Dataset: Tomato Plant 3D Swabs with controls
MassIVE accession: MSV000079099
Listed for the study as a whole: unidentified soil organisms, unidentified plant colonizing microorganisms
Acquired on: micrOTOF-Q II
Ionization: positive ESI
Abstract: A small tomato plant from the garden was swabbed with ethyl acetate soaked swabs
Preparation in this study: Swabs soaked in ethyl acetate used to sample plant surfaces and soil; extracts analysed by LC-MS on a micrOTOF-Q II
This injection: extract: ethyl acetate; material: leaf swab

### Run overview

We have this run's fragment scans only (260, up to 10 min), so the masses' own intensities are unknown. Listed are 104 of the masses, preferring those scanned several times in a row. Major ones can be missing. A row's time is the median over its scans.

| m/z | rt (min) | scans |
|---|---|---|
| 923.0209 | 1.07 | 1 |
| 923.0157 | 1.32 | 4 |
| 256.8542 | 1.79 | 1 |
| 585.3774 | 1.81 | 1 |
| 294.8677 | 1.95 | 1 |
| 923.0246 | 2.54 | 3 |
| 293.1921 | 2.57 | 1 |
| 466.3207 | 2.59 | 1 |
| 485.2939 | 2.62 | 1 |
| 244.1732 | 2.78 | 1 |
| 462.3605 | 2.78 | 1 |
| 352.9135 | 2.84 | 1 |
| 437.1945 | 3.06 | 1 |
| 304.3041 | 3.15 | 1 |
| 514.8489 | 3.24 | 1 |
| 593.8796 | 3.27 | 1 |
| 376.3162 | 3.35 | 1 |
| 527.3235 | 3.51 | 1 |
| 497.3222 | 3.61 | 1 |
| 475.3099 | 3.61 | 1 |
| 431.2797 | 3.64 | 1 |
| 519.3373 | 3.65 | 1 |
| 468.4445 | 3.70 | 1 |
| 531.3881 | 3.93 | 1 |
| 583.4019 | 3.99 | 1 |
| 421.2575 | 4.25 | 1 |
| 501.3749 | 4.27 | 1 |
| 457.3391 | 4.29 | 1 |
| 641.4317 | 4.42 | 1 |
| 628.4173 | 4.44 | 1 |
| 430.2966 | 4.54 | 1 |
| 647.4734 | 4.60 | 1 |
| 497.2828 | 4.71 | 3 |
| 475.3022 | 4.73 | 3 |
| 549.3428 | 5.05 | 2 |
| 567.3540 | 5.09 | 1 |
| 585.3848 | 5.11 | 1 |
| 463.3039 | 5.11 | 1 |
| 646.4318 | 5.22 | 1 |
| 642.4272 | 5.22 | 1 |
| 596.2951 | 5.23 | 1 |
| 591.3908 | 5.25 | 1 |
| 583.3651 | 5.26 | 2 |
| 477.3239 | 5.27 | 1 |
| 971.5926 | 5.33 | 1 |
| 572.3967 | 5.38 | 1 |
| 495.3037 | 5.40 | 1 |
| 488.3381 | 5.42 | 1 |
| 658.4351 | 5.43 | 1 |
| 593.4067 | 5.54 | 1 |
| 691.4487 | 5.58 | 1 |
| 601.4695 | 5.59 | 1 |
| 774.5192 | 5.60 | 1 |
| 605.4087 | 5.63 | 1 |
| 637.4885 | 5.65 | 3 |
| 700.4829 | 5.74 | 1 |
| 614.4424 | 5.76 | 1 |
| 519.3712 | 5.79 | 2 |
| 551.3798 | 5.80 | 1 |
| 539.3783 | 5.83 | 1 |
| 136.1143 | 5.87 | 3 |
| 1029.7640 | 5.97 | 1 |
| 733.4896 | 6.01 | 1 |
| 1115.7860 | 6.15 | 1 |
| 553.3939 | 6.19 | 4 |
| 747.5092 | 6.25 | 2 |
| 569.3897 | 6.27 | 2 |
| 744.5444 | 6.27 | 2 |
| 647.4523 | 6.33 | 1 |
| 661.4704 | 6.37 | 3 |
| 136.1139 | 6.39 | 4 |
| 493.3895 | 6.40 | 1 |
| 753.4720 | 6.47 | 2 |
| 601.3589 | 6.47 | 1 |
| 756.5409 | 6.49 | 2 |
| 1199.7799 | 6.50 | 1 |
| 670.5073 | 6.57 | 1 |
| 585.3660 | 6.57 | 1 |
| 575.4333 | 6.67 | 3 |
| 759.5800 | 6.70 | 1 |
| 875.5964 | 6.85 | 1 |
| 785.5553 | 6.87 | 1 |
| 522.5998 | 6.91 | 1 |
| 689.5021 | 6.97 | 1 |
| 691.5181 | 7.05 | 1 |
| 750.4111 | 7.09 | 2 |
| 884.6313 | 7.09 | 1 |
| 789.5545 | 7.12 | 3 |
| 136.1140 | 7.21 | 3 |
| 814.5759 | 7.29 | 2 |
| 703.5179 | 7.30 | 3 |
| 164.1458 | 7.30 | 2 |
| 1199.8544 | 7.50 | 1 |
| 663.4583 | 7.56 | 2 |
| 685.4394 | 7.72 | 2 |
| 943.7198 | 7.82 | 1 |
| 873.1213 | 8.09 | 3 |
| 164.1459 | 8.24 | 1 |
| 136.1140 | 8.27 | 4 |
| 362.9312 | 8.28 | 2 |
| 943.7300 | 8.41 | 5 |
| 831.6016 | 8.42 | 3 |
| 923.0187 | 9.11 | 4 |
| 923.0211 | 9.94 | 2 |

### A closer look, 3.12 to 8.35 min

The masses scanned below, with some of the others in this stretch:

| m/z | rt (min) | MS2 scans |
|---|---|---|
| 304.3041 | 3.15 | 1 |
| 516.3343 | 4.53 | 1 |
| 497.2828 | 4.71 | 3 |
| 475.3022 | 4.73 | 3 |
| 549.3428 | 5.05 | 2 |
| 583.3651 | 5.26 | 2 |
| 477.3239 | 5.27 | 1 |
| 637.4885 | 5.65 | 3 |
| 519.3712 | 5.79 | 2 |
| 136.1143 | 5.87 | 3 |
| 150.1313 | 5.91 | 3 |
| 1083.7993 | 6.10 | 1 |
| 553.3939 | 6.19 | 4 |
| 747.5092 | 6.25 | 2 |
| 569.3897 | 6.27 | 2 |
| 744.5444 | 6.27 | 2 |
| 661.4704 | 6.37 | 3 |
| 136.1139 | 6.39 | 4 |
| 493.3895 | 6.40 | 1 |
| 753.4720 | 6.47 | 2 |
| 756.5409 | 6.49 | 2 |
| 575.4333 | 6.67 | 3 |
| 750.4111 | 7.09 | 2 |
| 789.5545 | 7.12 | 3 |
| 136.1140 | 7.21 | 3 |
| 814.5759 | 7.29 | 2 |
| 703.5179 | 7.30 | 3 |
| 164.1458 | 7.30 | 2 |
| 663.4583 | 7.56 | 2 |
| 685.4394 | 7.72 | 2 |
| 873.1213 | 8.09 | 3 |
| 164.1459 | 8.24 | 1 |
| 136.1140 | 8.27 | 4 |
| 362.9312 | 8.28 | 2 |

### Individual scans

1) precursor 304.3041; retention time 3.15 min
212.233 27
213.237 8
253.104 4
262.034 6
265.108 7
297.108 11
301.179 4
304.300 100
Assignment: Best ion formula, uncertain: C21H38N+. A better scan would help confirm this.

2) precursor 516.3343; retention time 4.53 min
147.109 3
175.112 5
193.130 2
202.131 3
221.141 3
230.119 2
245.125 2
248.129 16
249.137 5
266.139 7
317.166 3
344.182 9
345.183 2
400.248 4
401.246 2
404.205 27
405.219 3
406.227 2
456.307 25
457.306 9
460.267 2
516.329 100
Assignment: C28H47NNaO6+; most likely C28H47NO6 as [M+Na]+. No structure assigned. A better scan would help confirm this. Estimated probability 0.80.
Assigned peaks: 344.182 C18H27NNaO4+; 400.248 C22H35NNaO4+; 404.205 C20H31NNaO6+; 456.307 C26H43NNaO4+; 460.267 C24H39NNaO6+; 516.329 C28H47NNaO6+ precursor

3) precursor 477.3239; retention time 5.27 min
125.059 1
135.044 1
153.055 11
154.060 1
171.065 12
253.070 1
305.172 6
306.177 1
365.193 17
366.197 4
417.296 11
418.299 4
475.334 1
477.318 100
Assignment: C26H46NaO6+; most likely C26H46O6 as [M+Na]+. No structure assigned. Estimated probability 0.89.
Assigned peaks: 153.055 C8H9O3+; 305.172 C16H26NaO4+; 365.193 C18H30NaO6+; 417.296 C24H42NaO4+; 477.318 C26H46NaO6+ precursor
Ranked candidates for C26H46O6 [M+Na]+: CCCCC(CC)COC(=O)C1CCC(OC(C)=O)CC1C(=O)OCC(CC)CCCC (in silico), p=0.06; CCCCC(CC)COC(=O)C1CC(OC(C)=O)CC(C(=O)OCC(CC)CCCC)C1 (in silico), p=0.04; none of these, p=0.90

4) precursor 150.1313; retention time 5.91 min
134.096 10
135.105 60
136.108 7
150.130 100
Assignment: Best ion formula, uncertain: C10H16N+. Estimated probability 0.90.
Assigned peaks: 134.096 C9H12N+; 150.130 C10H16N+ precursor

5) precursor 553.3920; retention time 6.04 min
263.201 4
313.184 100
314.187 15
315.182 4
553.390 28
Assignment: C30H58NaO5S+; most likely C30H58O5S as [M+Na]+. No structure assigned. Estimated probability 0.71.
Ranked candidates for C30H58O5S [M+Na]+: Didodecyl 3,3'-sulphinylbispropionate, CCCCCCCCCCCCOC(=O)CC[S+]([O-])CCC(=O)OCCCCCCCCCCCC, p=0.37; none of these, p=0.63

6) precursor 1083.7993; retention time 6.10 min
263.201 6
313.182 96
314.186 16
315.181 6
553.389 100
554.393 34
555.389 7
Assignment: Best ion formula, uncertain: C60H116NaO10S2+. This ion alone may not settle the call. Some main peaks are unassigned, so the spectrum may be mixed.

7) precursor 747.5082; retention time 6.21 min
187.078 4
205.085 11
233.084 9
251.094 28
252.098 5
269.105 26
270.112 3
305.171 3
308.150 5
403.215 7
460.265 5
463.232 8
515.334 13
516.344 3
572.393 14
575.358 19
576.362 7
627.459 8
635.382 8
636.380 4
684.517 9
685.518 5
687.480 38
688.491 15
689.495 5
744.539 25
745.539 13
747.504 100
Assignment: Best ion formula, uncertain: C41H72NaO10+. Estimated probability 0.63.
Assigned peaks: 187.078 C12H11O2+; 233.084 C13H13O4+; 251.094 C13H15O5+; 269.105 C13H17O6+; 305.171 C16H26NaO4+; 463.232 C23H36NaO8+; 515.334 C29H48NaO6+; 575.358 C31H52NaO8+; 635.382 C33H56NaO10+; 687.480 C39H68NaO8+; 747.504 C41H72NaO10+ precursor

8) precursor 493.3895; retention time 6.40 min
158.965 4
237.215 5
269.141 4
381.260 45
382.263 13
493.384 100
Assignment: C28H54NaO5+; most likely C28H54O5 as [M+Na]+. No structure assigned. A better scan would help confirm this. Estimated probability 0.75.
Assigned peaks: 381.260 C20H38NaO5+; 493.384 C28H54NaO5+ precursor
Ranked candidates for C28H54O5 [M+Na]+: 2-ethylhexyl 6-[6-(2-ethylhexoxy)-6-oxohexoxy]hexanoate, CCCCC(CC)COC(=O)CCCCCOCCCCCC(=O)OCC(CC)CCCC, p=0.15; none of these, p=0.85

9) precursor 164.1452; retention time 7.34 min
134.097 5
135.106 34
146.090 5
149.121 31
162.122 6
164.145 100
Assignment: C11H18N+; most likely C11H17N as [M+H]+. No structure assigned. Estimated probability 0.80.
Assigned peaks: 134.097 C9H12N+; 164.145 C11H18N+ precursor
Ranked candidates for C11H17N [M+H]+: 2,4,6-triethylpyridine, CCc1cc(CC)nc(CC)c1, p=0.12; 2-butan-2-yl-4,5-dimethylpyridine, CCC(C)c1cc(C)c(C)cn1, p=0.05; none of these, p=0.83

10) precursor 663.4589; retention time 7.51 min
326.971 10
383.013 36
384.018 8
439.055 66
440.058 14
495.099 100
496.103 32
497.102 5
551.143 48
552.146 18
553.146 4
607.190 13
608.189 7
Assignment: Ion formula C42H64O4P+; adduct and structure open. A better scan would help confirm this. Some main peaks are unassigned, so the spectrum may be mixed.

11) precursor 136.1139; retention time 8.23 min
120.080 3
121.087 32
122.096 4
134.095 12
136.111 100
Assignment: Ion formula C9H14N+; adduct and structure open.

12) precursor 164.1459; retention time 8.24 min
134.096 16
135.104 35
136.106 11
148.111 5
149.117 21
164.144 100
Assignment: C11H18N+; most likely C11H17N as [M+H]+. No structure assigned. Estimated probability 0.74.
Assigned peaks: 134.096 C9H12N+; 148.111 C10H14N+; 164.144 C11H18N+ precursor

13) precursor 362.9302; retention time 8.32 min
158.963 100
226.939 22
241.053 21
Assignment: Likely inorganic or metal-containing ion. A better scan would help confirm this. Estimated probability 0.78.

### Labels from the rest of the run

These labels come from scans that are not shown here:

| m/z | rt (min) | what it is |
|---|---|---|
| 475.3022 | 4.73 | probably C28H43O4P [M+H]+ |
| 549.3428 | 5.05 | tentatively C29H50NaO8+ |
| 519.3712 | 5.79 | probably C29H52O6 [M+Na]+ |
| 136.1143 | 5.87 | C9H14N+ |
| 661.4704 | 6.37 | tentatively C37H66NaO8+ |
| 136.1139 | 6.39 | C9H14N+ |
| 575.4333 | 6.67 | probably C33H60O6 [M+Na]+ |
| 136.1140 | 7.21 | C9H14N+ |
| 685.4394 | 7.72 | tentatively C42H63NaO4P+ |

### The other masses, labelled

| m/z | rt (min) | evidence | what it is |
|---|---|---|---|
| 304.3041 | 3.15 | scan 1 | tentatively C21H38N+ |
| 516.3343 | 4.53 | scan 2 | probably C28H47NO6 [M+Na]+ |
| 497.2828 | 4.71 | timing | probably [M+Na]+ of the molecule that gives 475.3022 (C28H43O4P) |
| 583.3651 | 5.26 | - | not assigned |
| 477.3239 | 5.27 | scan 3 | probably C26H46O6 [M+Na]+ |
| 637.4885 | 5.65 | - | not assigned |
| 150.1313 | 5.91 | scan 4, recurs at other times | tentatively C10H16N+ (perhaps background, or a peak's tail) |
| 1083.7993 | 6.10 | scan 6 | tentatively C60H116NaO10S2+ (the spectrum may be mixed) |
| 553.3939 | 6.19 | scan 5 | probably C30H58O5S [M+Na]+ |
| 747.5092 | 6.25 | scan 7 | tentatively C41H72NaO10+ |
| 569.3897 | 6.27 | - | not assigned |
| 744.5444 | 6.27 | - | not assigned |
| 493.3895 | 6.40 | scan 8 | probably C28H54O5 [M+Na]+ |
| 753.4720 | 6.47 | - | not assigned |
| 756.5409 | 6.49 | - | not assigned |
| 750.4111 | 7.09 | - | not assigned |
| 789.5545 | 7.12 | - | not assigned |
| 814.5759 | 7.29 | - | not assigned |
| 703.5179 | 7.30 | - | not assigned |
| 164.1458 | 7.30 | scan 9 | probably C11H17N [M+H]+ |
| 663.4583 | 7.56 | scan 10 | probably C42H64O4P+ (the spectrum may be mixed) |
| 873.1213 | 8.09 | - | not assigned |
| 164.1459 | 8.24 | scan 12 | probably C11H17N [M+H]+ |
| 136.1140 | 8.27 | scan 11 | probably C9H14N+ |
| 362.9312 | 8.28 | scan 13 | probably an inorganic or metal-containing ion |

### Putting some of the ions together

- At 4.73 min, 2 masses probably come from one molecule, C28H43O4P: 475.3022 [M+H]+ and 497.2828 [M+Na]+.